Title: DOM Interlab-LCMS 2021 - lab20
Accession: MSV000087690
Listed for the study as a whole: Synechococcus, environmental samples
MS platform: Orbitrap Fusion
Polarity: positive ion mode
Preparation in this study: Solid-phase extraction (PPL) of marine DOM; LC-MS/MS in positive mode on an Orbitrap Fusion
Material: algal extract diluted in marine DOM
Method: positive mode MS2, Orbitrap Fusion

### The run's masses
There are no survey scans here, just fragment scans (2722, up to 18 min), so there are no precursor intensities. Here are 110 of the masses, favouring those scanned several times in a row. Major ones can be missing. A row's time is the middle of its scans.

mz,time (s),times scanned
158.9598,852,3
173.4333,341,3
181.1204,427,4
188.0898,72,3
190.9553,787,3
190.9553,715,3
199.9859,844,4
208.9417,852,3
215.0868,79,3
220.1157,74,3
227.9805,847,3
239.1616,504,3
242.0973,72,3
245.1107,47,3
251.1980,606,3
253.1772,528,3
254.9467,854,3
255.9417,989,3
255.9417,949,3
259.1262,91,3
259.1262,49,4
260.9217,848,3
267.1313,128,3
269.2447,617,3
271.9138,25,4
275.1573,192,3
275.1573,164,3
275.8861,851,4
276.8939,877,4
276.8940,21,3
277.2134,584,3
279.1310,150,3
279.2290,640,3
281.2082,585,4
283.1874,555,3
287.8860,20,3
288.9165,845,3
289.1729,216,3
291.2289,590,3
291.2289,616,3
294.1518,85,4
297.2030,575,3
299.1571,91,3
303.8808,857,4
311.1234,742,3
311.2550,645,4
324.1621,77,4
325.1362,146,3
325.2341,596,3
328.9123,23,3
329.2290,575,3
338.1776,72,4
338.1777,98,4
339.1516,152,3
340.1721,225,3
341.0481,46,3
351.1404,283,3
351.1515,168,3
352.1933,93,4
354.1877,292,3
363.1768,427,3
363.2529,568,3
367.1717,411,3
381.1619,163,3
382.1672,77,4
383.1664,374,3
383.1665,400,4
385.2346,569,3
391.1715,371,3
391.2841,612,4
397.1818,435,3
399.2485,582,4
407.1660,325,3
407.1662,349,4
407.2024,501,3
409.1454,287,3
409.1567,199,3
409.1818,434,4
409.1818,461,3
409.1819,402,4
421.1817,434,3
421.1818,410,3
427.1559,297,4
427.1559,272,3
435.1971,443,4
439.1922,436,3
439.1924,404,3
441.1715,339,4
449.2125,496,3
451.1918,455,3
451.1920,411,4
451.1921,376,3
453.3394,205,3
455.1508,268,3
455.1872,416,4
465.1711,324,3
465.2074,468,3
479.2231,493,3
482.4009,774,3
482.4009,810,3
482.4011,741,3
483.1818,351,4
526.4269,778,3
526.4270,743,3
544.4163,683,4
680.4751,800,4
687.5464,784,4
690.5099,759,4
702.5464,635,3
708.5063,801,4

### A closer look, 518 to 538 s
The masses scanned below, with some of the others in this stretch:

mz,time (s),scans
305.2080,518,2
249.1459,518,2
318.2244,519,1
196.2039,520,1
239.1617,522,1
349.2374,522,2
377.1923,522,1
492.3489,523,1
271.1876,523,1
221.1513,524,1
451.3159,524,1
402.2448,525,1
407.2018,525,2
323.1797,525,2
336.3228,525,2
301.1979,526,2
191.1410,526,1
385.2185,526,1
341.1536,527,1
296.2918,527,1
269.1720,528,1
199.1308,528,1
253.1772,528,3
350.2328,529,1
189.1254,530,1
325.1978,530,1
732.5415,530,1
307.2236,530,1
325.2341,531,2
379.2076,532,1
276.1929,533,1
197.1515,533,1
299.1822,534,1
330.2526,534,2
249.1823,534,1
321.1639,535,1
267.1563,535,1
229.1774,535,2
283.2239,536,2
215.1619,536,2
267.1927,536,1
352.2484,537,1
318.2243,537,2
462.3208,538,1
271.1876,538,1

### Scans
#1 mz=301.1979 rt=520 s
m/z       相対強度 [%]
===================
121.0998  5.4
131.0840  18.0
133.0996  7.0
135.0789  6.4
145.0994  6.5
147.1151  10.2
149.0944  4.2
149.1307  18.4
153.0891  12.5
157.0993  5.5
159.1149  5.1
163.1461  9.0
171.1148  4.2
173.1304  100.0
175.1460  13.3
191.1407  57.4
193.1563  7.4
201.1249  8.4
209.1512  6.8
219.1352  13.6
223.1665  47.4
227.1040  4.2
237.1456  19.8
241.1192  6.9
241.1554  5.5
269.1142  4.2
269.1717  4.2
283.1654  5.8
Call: Ion C16H29O5+, likely [M+H]+ of C16H28O5; structure open.
Peak formulas, by exact mass:
- m/z 269.1717 C15H25O4+ (CH4O lost)
- m/z 237.1456 C14H21O3+
- m/z 223.1665 C14H23O2+ (C2H6O3 lost)
- m/z 219.1352 C14H19O2+
- m/z 209.1512 C13H21O2+ (C3H8O3 lost)
- m/z 201.1249 C14H17O+
- m/z 193.1563 C13H21O+
- m/z 191.1407 C13H19O+
- m/z 175.1460 C13H19+
- m/z 173.1304 C13H17+
- m/z 171.1148 C13H15+
- m/z 163.1461 C12H19+
- m/z 159.1149 C12H15+
- m/z 157.0993 C12H13+
- m/z 153.0891 C9H13O2+
- m/z 149.1307 C11H17+
- m/z 149.0944 C10H13O+
- m/z 147.1151 C11H15+
- m/z 145.0994 C11H13+
- m/z 135.0789 C9H11O+
- m/z 133.0996 C10H13+
- m/z 131.0840 C10H11+
- m/z 121.0998 C9H13+

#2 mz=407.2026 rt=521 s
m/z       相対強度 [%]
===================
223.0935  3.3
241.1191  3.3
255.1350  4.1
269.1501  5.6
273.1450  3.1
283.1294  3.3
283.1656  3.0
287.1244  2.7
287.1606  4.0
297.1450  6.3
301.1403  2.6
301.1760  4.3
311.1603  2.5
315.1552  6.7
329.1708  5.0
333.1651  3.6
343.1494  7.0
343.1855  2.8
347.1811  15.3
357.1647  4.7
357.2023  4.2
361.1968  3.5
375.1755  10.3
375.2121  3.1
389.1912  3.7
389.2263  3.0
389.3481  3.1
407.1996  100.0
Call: Ion C22H31O7+, likely [M+H]+ of C22H30O7; structure open.
Peak formulas, by exact mass:
- m/z 407.1996 C22H31O7+ (precursor)
- m/z 389.1912 C22H29O6+ (H2O lost)
- m/z 375.1755 C21H27O6+ (CH4O lost)
- m/z 361.1968 C21H29O5+ (CH2O2 lost)
- m/z 357.1647 C21H25O5+
- m/z 347.1811 C20H27O5+ (C2H4O2 lost)
- m/z 343.1855 C21H27O4+ (CH2O2 + H2O lost)
- m/z 343.1494 C20H23O5+
- m/z 333.1651 C19H25O5+ (C3H6O2 lost)
- m/z 329.1708 C20H25O4+ (C2H6O3 lost)
- m/z 315.1552 C19H23O4+ (C3H8O3 lost)
- m/z 311.1603 C20H23O3+
- m/z 301.1760 C19H25O3+
- m/z 301.1403 C18H21O4+
- m/z 297.1450 C19H21O3+
- m/z 287.1606 C18H23O3+
- m/z 287.1244 C17H19O4+
- m/z 283.1656 C19H23O2+
- m/z 273.1450 C17H21O3+
- m/z 269.1501 C18H21O2+
- m/z 255.1350 C17H19O2+
- m/z 241.1191 C16H17O2+
- m/z 223.0935 C12H15O4+

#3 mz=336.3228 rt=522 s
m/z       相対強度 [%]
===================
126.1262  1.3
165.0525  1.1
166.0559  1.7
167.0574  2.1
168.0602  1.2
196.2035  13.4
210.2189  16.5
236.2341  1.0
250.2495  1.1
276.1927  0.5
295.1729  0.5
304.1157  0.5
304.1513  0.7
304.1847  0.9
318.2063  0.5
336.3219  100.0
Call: Ion formula C22H42NO+; adduct and structure open.
Peak formulas, by exact mass:
- m/z 336.3219 C22H42NO+ (precursor)
- m/z 250.2495 C17H32N+ (C5H10O lost)
- m/z 236.2341 C16H30N+
- m/z 210.2189 C14H28N+
- m/z 196.2035 C13H26N+
- m/z 126.1262 C8H16N+

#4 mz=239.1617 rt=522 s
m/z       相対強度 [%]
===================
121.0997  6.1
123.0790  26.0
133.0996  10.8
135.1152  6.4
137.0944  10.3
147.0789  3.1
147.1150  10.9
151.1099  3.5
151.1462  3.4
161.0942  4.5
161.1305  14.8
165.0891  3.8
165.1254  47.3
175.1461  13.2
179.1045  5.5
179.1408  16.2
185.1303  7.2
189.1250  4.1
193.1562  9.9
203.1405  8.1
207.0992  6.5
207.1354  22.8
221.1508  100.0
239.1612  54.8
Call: Ion formula C14H23O3+; adduct and structure open.
Peak formulas, by exact mass:
- m/z 239.1612 C14H23O3+ (precursor)
- m/z 221.1508 C14H21O2+ (H2O lost)
- m/z 207.1354 C13H19O2+ (CH4O lost)
- m/z 203.1405 C14H19O+ (2 H2O lost)
- m/z 193.1562 C13H21O+ (CH2O2 lost)
- m/z 189.1250 C13H17O+
- m/z 185.1303 C14H17+ (3 H2O lost)
- m/z 179.1408 C12H19O+ (C2H4O2 lost)
- m/z 179.1045 C11H15O2+ (C3H8O lost)
- m/z 175.1461 C13H19+ (CH2O2 + H2O lost)
- m/z 165.1254 C11H17O+ (C3H6O2 lost)
- m/z 161.1305 C12H17+ (C2H6O3 lost)
- m/z 161.0942 C11H13O+
- m/z 147.1150 C11H15+ (C3H8O3 lost)
- m/z 137.0944 C9H13O+
- m/z 135.1152 C10H15+
- m/z 133.0996 C10H13+
- m/z 123.0790 C8H11O+
- m/z 121.0997 C9H13+

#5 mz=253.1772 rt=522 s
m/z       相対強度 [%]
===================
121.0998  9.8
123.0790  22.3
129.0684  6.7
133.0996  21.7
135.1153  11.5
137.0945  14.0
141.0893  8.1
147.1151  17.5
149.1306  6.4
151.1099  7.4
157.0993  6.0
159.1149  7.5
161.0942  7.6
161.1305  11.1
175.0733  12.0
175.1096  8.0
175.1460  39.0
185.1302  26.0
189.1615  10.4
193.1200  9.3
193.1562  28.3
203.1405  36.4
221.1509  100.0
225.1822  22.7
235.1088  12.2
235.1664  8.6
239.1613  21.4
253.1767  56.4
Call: Ion formula C15H25O3+; adduct and structure open.
Peak formulas, by exact mass:
- m/z 253.1767 C15H25O3+ (precursor)
- m/z 239.1613 C14H23O3+ (CH2 lost)
- m/z 235.1664 C15H23O2+ (H2O lost)
- m/z 225.1822 C14H25O2+ (CO lost)
- m/z 221.1509 C14H21O2+ (CH4O lost)
- m/z 203.1405 C14H19O+
- m/z 193.1562 C13H21O+ (C2H4O2 lost)
- m/z 193.1200 C12H17O2+ (C3H8O lost)
- m/z 189.1615 C14H21+ (CH2O2 + H2O lost)
- m/z 185.1302 C14H17+
- m/z 175.1460 C13H19+ (C2H6O3 lost)
- m/z 175.1096 C12H15O+
- m/z 161.1305 C12H17+ (C3H8O3 lost)
- m/z 159.1149 C12H15+
- m/z 157.0993 C12H13+
- m/z 151.1099 C10H15O+
- m/z 149.1306 C11H17+
- m/z 147.1151 C11H15+
- m/z 141.0893 C8H13O2+
- m/z 137.0945 C9H13O+
- m/z 135.1153 C10H15+
- m/z 133.0996 C10H13+
- m/z 129.0684 C10H9+
- m/z 123.0790 C8H11O+
- m/z 121.0998 C9H13+

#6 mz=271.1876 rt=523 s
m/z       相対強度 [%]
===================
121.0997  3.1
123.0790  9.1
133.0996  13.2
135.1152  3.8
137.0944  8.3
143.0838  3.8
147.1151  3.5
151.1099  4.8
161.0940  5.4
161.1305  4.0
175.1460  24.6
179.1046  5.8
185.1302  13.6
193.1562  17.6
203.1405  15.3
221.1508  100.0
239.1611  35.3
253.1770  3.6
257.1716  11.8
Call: Ion C15H27O4+, likely [M+H]+ of C15H26O4; structure open.
Peak formulas, by exact mass:
- m/z 257.1716 C14H25O4+ (CH2 lost)
- m/z 239.1611 C14H23O3+ (CH4O lost)
- m/z 221.1508 C14H21O2+
- m/z 203.1405 C14H19O+
- m/z 193.1562 C13H21O+ (C2H6O3 lost)
- m/z 185.1302 C14H17+
- m/z 175.1460 C13H19+
- m/z 161.1305 C12H17+
- m/z 151.1099 C10H15O+
- m/z 137.0944 C9H13O+
- m/z 133.0996 C10H13+
- m/z 123.0790 C8H11O+

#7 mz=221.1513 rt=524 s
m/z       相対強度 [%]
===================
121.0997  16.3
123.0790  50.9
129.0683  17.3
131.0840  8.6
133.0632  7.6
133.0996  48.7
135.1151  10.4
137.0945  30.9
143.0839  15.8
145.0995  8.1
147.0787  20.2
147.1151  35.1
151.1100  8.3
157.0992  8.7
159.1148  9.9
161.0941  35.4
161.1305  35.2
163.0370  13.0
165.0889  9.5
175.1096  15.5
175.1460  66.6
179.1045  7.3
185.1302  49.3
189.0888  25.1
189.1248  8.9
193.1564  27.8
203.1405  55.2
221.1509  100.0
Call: Ion formula C14H21O2+; adduct and structure open.
Peak formulas, by exact mass:
- m/z 221.1509 C14H21O2+ (precursor)
- m/z 203.1405 C14H19O+ (H2O lost)
- m/z 193.1564 C13H21O+ (CO lost)
- m/z 189.1248 C13H17O+ (CH4O lost)
- m/z 185.1302 C14H17+ (2 H2O lost)
- m/z 179.1045 C11H15O2+ (C3H6 lost)
- m/z 175.1460 C13H19+ (CH2O2 lost)
- m/z 175.1096 C12H15O+ (C2H6O lost)
- m/z 165.0889 C10H13O2+ (C4H8 lost)
- m/z 161.1305 C12H17+ (C2H4O2 lost)
- m/z 161.0941 C11H13O+ (C3H8O lost)
- m/z 159.1148 C12H15+ (C2H6O2 lost)
- m/z 157.0992 C12H13+
- m/z 151.1100 C10H15O+ (C4H6O lost)
- m/z 147.1151 C11H15+ (C3H6O2 lost)
- m/z 147.0787 C10H11O+ (C4H10O lost)
- m/z 145.0995 C11H13+ (C3H8O2 lost)
- m/z 143.0839 C11H11+
- m/z 137.0945 C9H13O+ (C5H8O lost)
- m/z 135.1151 C10H15+ (C4H6O2 lost)
- m/z 133.0996 C10H13+ (C4H8O2 lost)
- m/z 133.0632 C9H9O+ (C5H12O lost)
- m/z 131.0840 C10H11+ (C4H10O2 lost)
- m/z 123.0790 C8H11O+ (C6H10O lost)
- m/z 121.0997 C9H13+

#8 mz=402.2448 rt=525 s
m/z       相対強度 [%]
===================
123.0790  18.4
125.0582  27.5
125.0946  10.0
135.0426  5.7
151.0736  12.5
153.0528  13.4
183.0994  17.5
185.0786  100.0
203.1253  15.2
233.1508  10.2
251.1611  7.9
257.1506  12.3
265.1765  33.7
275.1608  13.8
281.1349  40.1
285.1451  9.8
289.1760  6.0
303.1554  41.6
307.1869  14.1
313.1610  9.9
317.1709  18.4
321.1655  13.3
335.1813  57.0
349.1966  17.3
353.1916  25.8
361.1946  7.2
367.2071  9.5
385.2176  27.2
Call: Ion C20H36NO7+, likely [M+NH4]+ of C20H32O7; structure open.
Peak formulas, by exact mass:
- m/z 385.2176 C20H33O7+ (NH3 lost)
- m/z 367.2071 C20H31O6+ (H2O + NH3 lost)
- m/z 353.1916 C19H29O6+
- m/z 349.1966 C20H29O5+ (2 H2O + NH3 lost)
- m/z 335.1813 C19H27O5+
- m/z 321.1655 C18H25O5+
- m/z 317.1709 C19H25O4+
- m/z 313.1610 C16H25O6+ (C4H11NO lost)
- m/z 307.1869 C18H27O4+
- m/z 303.1554 C18H23O4+
- m/z 289.1760 C18H25O3+
- m/z 285.1451 C18H21O3+
- m/z 275.1608 C17H23O3+
- m/z 265.1765 C16H25O3+
- m/z 257.1506 C17H21O2+
- m/z 251.1611 C15H23O3+
- m/z 203.1253 C10H19O4+
- m/z 185.0786 C9H13O4+
- m/z 183.0994 C10H15O3+
- m/z 153.0528 C8H9O3+
- m/z 151.0736 C9H11O2+
- m/z 135.0426 C8H7O2+
- m/z 125.0946 C8H13O+
- m/z 125.0582 C7H9O2+
- m/z 123.0790 C8H11O+

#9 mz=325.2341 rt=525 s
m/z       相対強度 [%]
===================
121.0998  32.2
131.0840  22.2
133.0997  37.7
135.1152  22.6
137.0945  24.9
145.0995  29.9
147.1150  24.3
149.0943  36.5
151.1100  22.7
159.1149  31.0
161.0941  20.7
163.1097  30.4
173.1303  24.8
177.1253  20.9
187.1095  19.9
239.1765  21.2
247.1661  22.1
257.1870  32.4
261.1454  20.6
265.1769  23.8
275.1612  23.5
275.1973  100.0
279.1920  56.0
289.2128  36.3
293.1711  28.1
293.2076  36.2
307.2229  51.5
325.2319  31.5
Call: Ion formula C19H33O4+; adduct and structure open.
Peak formulas, by exact mass:
- m/z 325.2319 C19H33O4+ (precursor)
- m/z 307.2229 C19H31O3+ (H2O lost)
- m/z 293.2076 C18H29O3+ (CH4O lost)
- m/z 289.2128 C19H29O2+ (2 H2O lost)
- m/z 279.1920 C17H27O3+ (C2H6O lost)
- m/z 275.1973 C18H27O2+
- m/z 265.1769 C16H25O3+ (C3H8O lost)
- m/z 257.1870 C18H25O+
- m/z 247.1661 C16H23O2+
- m/z 239.1765 C18H23+
- m/z 177.1253 C12H17O+
- m/z 173.1303 C13H17+
- m/z 163.1097 C11H15O+
- m/z 161.0941 C11H13O+
- m/z 159.1149 C12H15+
- m/z 151.1100 C10H15O+
- m/z 149.0943 C10H13O+
- m/z 147.1150 C11H15+
- m/z 145.0995 C11H13+
- m/z 137.0945 C9H13O+
- m/z 135.1152 C10H15+
- m/z 133.0997 C10H13+
- m/z 131.0840 C10H11+
- m/z 121.0998 C9H13+

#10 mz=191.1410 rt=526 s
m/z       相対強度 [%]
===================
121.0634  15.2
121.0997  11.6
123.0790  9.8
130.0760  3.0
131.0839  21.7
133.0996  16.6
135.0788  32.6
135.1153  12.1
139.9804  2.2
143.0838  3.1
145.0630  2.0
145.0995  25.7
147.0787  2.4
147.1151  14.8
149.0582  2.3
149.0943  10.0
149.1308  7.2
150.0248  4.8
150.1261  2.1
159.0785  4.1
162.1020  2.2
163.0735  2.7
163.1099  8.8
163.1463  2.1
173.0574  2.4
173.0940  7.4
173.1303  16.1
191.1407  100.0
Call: Ion formula C13H19O+; adduct and structure open.
Peak formulas, by exact mass:
- m/z 191.1407 C13H19O+ (precursor)
- m/z 173.1303 C13H17+ (H2O lost)
- m/z 163.1463 C12H19+ (CO lost)
- m/z 163.1099 C11H15O+ (C2H4 lost)
- m/z 149.1308 C11H17+ (C2H2O lost)
- m/z 149.0943 C10H13O+ (C3H6 lost)
- m/z 147.1151 C11H15+ (C2H4O lost)
- m/z 147.0787 C10H11O+ (C3H8 lost)
- m/z 145.0995 C11H13+ (C2H6O lost)
- m/z 143.0838 C11H11+
- m/z 135.1153 C10H15+ (C3H4O lost)
- m/z 135.0788 C9H11O+ (C4H8 lost)
- m/z 133.0996 C10H13+ (C3H6O lost)
- m/z 131.0839 C10H11+ (C3H8O lost)
- m/z 123.0790 C8H11O+ (C5H8 lost)
- m/z 121.0997 C9H13+ (C4H6O lost)
- m/z 121.0634 C8H9O+ (C5H10 lost)

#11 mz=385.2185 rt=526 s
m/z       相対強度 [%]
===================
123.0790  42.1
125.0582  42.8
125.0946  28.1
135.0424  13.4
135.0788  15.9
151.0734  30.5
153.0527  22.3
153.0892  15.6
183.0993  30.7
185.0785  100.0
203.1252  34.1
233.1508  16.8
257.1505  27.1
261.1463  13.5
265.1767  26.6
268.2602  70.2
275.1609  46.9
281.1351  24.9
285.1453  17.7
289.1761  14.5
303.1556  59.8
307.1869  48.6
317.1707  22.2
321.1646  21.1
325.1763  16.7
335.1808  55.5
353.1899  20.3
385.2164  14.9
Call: Appears at about the same time as scan 8, and together they fit one molecule, C20H32O7, as [M+NH4]+ there and [M+H]+ here. So this ion is probably C20H33O7+.
Peak formulas, by exact mass:
- m/z 385.2164 C20H33O7+ (precursor)
- m/z 335.1808 C19H27O5+
- m/z 317.1707 C19H25O4+
- m/z 307.1869 C18H27O4+ (C2H6O3 lost)
- m/z 303.1556 C18H23O4+
- m/z 289.1761 C18H25O3+
- m/z 285.1453 C18H21O3+
- m/z 281.1351 C15H21O5+
- m/z 275.1609 C17H23O3+
- m/z 265.1767 C16H25O3+
- m/z 257.1505 C17H21O2+
- m/z 233.1508 C15H21O2+
- m/z 203.1252 C10H19O4+
- m/z 185.0785 C9H13O4+
- m/z 183.0993 C10H15O3+
- m/z 153.0892 C9H13O2+
- m/z 153.0527 C8H9O3+
- m/z 151.0734 C9H11O2+
- m/z 135.0788 C9H11O+
- m/z 135.0424 C8H7O2+
- m/z 125.0946 C8H13O+
- m/z 125.0582 C7H9O2+
- m/z 123.0790 C8H11O+

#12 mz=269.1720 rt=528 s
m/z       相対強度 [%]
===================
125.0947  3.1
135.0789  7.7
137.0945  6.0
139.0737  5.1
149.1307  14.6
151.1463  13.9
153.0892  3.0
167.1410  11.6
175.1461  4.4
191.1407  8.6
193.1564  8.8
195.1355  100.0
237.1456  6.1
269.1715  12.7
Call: Ion formula C15H25O4+; adduct and structure open. May be an in-source fragment.
Peak formulas, by exact mass:
- m/z 269.1715 C15H25O4+ (precursor)
- m/z 237.1456 C14H21O3+ (CH4O lost)
- m/z 195.1355 C12H19O2+ (C3H6O2 lost)
- m/z 193.1564 C13H21O+ (C2H4O3 lost)
- m/z 191.1407 C13H19O+ (C2H6O3 lost)
- m/z 175.1461 C13H19+ (C2H6O4 lost)
- m/z 167.1410 C11H19O+
- m/z 151.1463 C11H19+
- m/z 149.1307 C11H17+
- m/z 139.0737 C8H11O2+
- m/z 137.0945 C9H13O+
- m/z 135.0789 C9H11O+

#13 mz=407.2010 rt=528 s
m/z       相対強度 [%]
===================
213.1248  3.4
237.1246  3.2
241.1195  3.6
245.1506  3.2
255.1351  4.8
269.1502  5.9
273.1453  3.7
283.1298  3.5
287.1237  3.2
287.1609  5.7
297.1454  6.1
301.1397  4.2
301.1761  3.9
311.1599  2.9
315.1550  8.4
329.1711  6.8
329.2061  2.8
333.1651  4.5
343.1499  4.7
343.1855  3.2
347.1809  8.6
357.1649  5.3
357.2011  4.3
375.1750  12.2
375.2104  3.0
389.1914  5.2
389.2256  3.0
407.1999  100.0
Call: Appears at about the same time as scan 8, and together they fit one molecule, C20H32O7, as [M+NH4]+ there and [M+Na]+ here. From this scan alone: Ion C22H31O7+, likely [M+H]+ of C22H30O7; structure open.
Peak formulas, by exact mass:
- m/z 407.1999 C22H31O7+ (precursor)
- m/z 389.1914 C22H29O6+ (H2O lost)
- m/z 375.1750 C21H27O6+ (CH4O lost)
- m/z 357.1649 C21H25O5+
- m/z 347.1809 C20H27O5+ (C2H4O2 lost)
- m/z 343.1855 C21H27O4+ (CH2O2 + H2O lost)
- m/z 343.1499 C20H23O5+
- m/z 333.1651 C19H25O5+ (C3H6O2 lost)
- m/z 329.1711 C20H25O4+ (C2H6O3 lost)
- m/z 315.1550 C19H23O4+ (C3H8O3 lost)
- m/z 311.1599 C20H23O3+
- m/z 301.1761 C19H25O3+
- m/z 301.1397 C18H21O4+
- m/z 297.1454 C19H21O3+
- m/z 287.1609 C18H23O3+
- m/z 287.1237 C17H19O4+
- m/z 273.1453 C17H21O3+
- m/z 269.1502 C18H21O2+
- m/z 255.1351 C17H19O2+
- m/z 245.1506 C16H21O2+
- m/z 241.1195 C16H17O2+
- m/z 213.1248 C15H17O+

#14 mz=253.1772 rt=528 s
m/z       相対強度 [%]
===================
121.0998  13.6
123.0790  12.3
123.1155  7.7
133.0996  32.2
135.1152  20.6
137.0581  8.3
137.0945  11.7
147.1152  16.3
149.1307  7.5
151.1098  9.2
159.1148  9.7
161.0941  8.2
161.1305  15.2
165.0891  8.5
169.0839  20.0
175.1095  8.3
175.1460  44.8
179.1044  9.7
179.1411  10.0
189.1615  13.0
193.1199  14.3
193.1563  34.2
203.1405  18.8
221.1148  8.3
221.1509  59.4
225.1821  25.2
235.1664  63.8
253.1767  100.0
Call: Ion formula C15H25O3+; adduct and structure open.
Peak formulas, by exact mass:
- m/z 253.1767 C15H25O3+ (precursor)
- m/z 235.1664 C15H23O2+ (H2O lost)
- m/z 225.1821 C14H25O2+ (CO lost)
- m/z 221.1509 C14H21O2+ (CH4O lost)
- m/z 203.1405 C14H19O+
- m/z 193.1563 C13H21O+ (C2H4O2 lost)
- m/z 193.1199 C12H17O2+ (C3H8O lost)
- m/z 189.1615 C14H21+ (CH2O2 + H2O lost)
- m/z 179.1411 C12H19O+ (C3H6O2 lost)
- m/z 179.1044 C11H15O2+ (C4H10O lost)
- m/z 175.1460 C13H19+ (C2H6O3 lost)
- m/z 175.1095 C12H15O+
- m/z 169.0839 C9H13O3+ (C6H12 lost)
- m/z 165.0891 C10H13O2+ (C5H12O lost)
- m/z 161.1305 C12H17+ (C3H8O3 lost)
- m/z 159.1148 C12H15+
- m/z 151.1098 C10H15O+
- m/z 149.1307 C11H17+
- m/z 147.1152 C11H15+
- m/z 137.0945 C9H13O+
- m/z 137.0581 C8H9O2+
- m/z 135.1152 C10H15+
- m/z 133.0996 C10H13+
- m/z 123.1155 C9H15+
- m/z 123.0790 C8H11O+
- m/z 121.0998 C9H13+

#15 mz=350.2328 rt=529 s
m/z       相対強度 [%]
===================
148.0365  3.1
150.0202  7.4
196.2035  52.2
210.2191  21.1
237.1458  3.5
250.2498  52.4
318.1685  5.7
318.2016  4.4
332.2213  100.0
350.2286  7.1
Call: Ion C17H36NO4S+, likely [M+H]+ of C17H35NO4S; structure open.
Peak formulas, by exact mass:
- m/z 350.2286 C17H36NO4S+ (precursor)
- m/z 332.2213 C17H34NO3S+ (H2O lost)
- m/z 250.2498 C17H32N+
- m/z 210.2191 C14H28N+
- m/z 196.2035 C13H26N+
- m/z 150.0202 C4H8NO3S+

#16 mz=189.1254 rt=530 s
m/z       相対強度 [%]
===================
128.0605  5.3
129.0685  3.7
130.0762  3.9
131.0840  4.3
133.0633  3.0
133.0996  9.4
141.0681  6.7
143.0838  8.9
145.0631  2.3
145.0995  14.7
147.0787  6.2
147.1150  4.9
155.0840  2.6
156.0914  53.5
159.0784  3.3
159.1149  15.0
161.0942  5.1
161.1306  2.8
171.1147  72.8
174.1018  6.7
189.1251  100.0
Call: Ion formula C13H17O+; adduct and structure open.
Peak formulas, by exact mass:
- m/z 189.1251 C13H17O+ (precursor)
- m/z 171.1147 C13H15+ (H2O lost)
- m/z 161.0942 C11H13O+ (C2H4 lost)
- m/z 159.1149 C12H15+ (CH2O lost)
- m/z 159.0784 C11H11O+ (C2H6 lost)
- m/z 156.0914 C12H12+•
- m/z 147.1150 C11H15+ (C2H2O lost)
- m/z 147.0787 C10H11O+ (C3H6 lost)
- m/z 145.0995 C11H13+ (C2H4O lost)
- m/z 143.0838 C11H11+ (C2H6O lost)
- m/z 141.0681 C11H9+
- m/z 133.0996 C10H13+ (C3H4O lost)
- m/z 133.0633 C9H9O+ (C4H8 lost)
- m/z 131.0840 C10H11+ (C3H6O lost)
- m/z 129.0685 C10H9+ (C3H8O lost)

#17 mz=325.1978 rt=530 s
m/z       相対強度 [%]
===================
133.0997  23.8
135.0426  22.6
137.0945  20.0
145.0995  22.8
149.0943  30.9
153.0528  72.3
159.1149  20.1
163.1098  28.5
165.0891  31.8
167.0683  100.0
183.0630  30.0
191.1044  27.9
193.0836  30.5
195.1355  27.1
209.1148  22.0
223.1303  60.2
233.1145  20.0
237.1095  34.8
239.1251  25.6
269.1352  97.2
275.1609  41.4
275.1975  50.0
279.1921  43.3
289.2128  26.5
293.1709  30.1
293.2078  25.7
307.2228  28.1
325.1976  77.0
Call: Ion formula C18H29O5+; adduct and structure open.
Peak formulas, by exact mass:
- m/z 325.1976 C18H29O5+ (precursor)
- m/z 293.1709 C17H25O4+ (CH4O lost)
- m/z 279.1921 C17H27O3+ (CH2O2 lost)
- m/z 275.1609 C17H23O3+
- m/z 269.1352 C14H21O5+ (C4H8 lost)
- m/z 239.1251 C13H19O4+ (C5H10O lost)
- m/z 237.1095 C13H17O4+ (C5H12O lost)
- m/z 223.1303 C13H19O3+
- m/z 209.1148 C12H17O3+
- m/z 195.1355 C12H19O2+
- m/z 193.0836 C11H13O3+
- m/z 191.1044 C12H15O2+
- m/z 183.0630 C9H11O4+
- m/z 167.0683 C9H11O3+
- m/z 165.0891 C10H13O2+
- m/z 163.1098 C11H15O+
- m/z 159.1149 C12H15+
- m/z 153.0528 C8H9O3+
- m/z 149.0943 C10H13O+
- m/z 145.0995 C11H13+
- m/z 137.0945 C9H13O+
- m/z 135.0426 C8H7O2+
- m/z 133.0997 C10H13+

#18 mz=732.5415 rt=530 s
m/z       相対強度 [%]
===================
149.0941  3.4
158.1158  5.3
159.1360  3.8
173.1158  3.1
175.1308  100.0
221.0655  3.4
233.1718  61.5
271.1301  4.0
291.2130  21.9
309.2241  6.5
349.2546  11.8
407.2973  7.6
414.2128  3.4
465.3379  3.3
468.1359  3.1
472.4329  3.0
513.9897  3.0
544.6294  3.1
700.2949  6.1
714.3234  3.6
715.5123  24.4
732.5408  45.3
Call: Precursor loses NH3 to 715.5123. Fragments with one fitting formula: 158.1158 C8H16NO2+. Formula: undetermined. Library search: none.

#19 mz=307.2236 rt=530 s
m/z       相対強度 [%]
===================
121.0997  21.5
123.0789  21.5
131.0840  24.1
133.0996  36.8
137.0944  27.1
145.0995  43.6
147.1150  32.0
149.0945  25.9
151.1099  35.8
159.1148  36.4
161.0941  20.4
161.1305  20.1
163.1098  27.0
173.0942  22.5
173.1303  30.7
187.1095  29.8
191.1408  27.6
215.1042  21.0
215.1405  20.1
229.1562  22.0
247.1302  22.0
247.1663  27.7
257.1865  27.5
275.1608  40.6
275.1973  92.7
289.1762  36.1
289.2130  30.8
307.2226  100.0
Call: Ion formula C19H31O3+; adduct and structure open.
Peak formulas, by exact mass:
- m/z 307.2226 C19H31O3+ (precursor)
- m/z 289.2130 C19H29O2+ (H2O lost)
- m/z 275.1973 C18H27O2+ (CH4O lost)
- m/z 257.1865 C18H25O+
- m/z 247.1663 C16H23O2+ (C3H8O lost)
- m/z 229.1562 C16H21O+
- m/z 191.1408 C13H19O+
- m/z 173.1303 C13H17+
- m/z 163.1098 C11H15O+
- m/z 161.1305 C12H17+
- m/z 161.0941 C11H13O+
- m/z 159.1148 C12H15+
- m/z 151.1099 C10H15O+
- m/z 149.0945 C10H13O+
- m/z 147.1150 C11H15+
- m/z 145.0995 C11H13+
- m/z 137.0944 C9H13O+
- m/z 133.0996 C10H13+
- m/z 131.0840 C10H11+
- m/z 123.0789 C8H11O+
- m/z 121.0997 C9H13+

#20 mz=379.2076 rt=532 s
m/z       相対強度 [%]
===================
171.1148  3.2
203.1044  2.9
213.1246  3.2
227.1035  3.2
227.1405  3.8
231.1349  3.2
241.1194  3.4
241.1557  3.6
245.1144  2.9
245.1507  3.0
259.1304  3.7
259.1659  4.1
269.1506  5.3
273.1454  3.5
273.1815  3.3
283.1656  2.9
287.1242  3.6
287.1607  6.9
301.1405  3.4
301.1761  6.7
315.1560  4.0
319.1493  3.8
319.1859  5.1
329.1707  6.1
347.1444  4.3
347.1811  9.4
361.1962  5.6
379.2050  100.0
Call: Ion C21H31O6+, likely [M+H]+ of C21H30O6; structure open.
Peak formulas, by exact mass:
- m/z 379.2050 C21H31O6+ (precursor)
- m/z 361.1962 C21H29O5+ (H2O lost)
- m/z 347.1811 C20H27O5+ (CH4O lost)
- m/z 329.1707 C20H25O4+
- m/z 319.1859 C19H27O4+ (C2H4O2 lost)
- m/z 319.1493 C18H23O5+ (C3H8O lost)
- m/z 315.1560 C19H23O4+
- m/z 301.1761 C19H25O3+ (C2H6O3 lost)
- m/z 301.1405 C18H21O4+
- m/z 287.1607 C18H23O3+ (C3H8O3 lost)
- m/z 283.1656 C19H23O2+
- m/z 273.1815 C18H25O2+
- m/z 273.1454 C17H21O3+
- m/z 269.1506 C18H21O2+
- m/z 259.1659 C17H23O2+
- m/z 259.1304 C16H19O3+
- m/z 245.1507 C16H21O2+
- m/z 245.1144 C15H17O3+
- m/z 241.1557 C17H21O+
- m/z 231.1349 C15H19O2+
- m/z 227.1405 C16H19O+
- m/z 213.1246 C15H17O+
- m/z 203.1044 C13H15O2+
- m/z 171.1148 C13H15+

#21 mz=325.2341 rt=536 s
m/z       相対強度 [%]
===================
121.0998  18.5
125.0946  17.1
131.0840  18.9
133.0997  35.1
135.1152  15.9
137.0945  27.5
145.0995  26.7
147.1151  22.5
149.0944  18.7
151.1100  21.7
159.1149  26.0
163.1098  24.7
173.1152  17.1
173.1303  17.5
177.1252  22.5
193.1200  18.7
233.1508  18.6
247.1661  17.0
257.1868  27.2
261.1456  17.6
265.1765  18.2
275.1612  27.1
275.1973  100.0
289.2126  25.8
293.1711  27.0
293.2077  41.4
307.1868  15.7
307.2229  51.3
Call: Ion formula C19H33O4+; adduct and structure open.
Peak formulas, by exact mass:
- m/z 307.2229 C19H31O3+ (H2O lost)
- m/z 293.2077 C18H29O3+ (CH4O lost)
- m/z 289.2126 C19H29O2+ (2 H2O lost)
- m/z 275.1973 C18H27O2+
- m/z 265.1765 C16H25O3+ (C3H8O lost)
- m/z 257.1868 C18H25O+
- m/z 247.1661 C16H23O2+
- m/z 193.1200 C12H17O2+
- m/z 177.1252 C12H17O+
- m/z 173.1303 C13H17+
- m/z 173.1152 C9H17O3+
- m/z 163.1098 C11H15O+
- m/z 159.1149 C12H15+
- m/z 151.1100 C10H15O+
- m/z 149.0944 C10H13O+
- m/z 147.1151 C11H15+
- m/z 145.0995 C11H13+
- m/z 137.0945 C9H13O+
- m/z 135.1152 C10H15+
- m/z 133.0997 C10H13+
- m/z 131.0840 C10H11+
- m/z 125.0946 C8H13O+
- m/z 121.0998 C9H13+

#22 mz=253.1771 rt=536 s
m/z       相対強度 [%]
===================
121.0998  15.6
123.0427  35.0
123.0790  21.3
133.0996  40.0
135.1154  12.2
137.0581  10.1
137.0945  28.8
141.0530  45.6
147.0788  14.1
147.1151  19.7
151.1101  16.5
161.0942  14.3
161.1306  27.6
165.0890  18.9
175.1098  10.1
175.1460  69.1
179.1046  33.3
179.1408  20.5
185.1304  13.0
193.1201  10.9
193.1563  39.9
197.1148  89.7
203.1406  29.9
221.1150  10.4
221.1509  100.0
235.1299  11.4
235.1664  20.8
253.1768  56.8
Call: Ion C15H25O3+, likely [M+H]+ of C15H24O3; structure open.
Peak formulas, by exact mass:
- m/z 253.1768 C15H25O3+ (precursor)
- m/z 235.1664 C15H23O2+ (H2O lost)
- m/z 221.1509 C14H21O2+ (CH4O lost)
- m/z 203.1406 C14H19O+
- m/z 197.1148 C11H17O3+ (C4H8 lost)
- m/z 193.1563 C13H21O+ (C2H4O2 lost)
- m/z 193.1201 C12H17O2+ (C3H8O lost)
- m/z 185.1304 C14H17+
- m/z 179.1408 C12H19O+ (C3H6O2 lost)
- m/z 179.1046 C11H15O2+ (C4H10O lost)
- m/z 175.1460 C13H19+ (C2H6O3 lost)
- m/z 175.1098 C12H15O+
- m/z 165.0890 C10H13O2+ (C5H12O lost)
- m/z 161.1306 C12H17+ (C3H8O3 lost)
- m/z 151.1101 C10H15O+
- m/z 147.1151 C11H15+
- m/z 141.0530 C7H9O3+
- m/z 137.0945 C9H13O+
- m/z 137.0581 C8H9O2+
- m/z 135.1154 C10H15+
- m/z 133.0996 C10H13+
- m/z 123.0790 C8H11O+
- m/z 123.0427 C7H7O2+
- m/z 121.0998 C9H13+

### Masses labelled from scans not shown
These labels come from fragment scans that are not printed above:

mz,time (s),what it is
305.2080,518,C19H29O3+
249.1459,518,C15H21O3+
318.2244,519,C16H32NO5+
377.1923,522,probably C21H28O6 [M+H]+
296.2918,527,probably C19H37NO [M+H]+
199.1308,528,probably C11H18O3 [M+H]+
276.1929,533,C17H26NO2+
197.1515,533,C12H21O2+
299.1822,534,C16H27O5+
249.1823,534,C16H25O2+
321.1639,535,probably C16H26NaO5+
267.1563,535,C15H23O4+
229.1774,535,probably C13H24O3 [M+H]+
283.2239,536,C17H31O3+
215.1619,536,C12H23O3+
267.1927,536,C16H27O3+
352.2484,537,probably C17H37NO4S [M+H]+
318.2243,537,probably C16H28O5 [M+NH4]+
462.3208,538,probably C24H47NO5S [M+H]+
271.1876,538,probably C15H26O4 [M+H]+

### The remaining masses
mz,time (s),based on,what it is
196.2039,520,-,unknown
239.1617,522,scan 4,C14H23O3+
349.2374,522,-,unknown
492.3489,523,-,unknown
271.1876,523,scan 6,probably C15H26O4 [M+H]+
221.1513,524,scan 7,C14H21O2+
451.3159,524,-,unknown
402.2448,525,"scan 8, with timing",probably [M+NH4]+ of the molecule that gives 385.2185 (C20H32O7)
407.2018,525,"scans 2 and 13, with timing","probably C22H30O7 [M+H]+, though it may just be [M+Na]+ of the molecule that gives 385.2185 (C20H32O7)"
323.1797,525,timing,probably [M+Na]+ of the molecule that gives 301.1979 (C16H28O5)
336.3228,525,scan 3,C22H42NO+
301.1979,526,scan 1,probably C16H28O5 [M+H]+
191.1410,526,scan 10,C13H19O+
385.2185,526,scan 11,probably C20H32O7 [M+H]+
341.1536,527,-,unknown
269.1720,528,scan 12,C15H25O4+
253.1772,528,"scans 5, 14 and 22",probably C15H24O3 [M+H]+
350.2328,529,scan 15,probably C17H35NO4S [M+H]+
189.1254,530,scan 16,C13H17O+
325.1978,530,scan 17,C18H29O5+
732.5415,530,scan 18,unknown
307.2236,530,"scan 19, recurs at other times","C19H31O3+ (perhaps background, or a peak's tail)"
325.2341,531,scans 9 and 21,C19H33O4+
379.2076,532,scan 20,probably C21H30O6 [M+H]+
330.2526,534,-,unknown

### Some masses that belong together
- At 526 s, 2 masses probably come from one molecule, C16H28O5: 301.1979 [M+H]+ and 323.1797 [M+Na]+.
- At 526 s, 2 masses probably come from one molecule, C20H32O7: 385.2185 [M+H]+ and 402.2448 [M+NH4]+.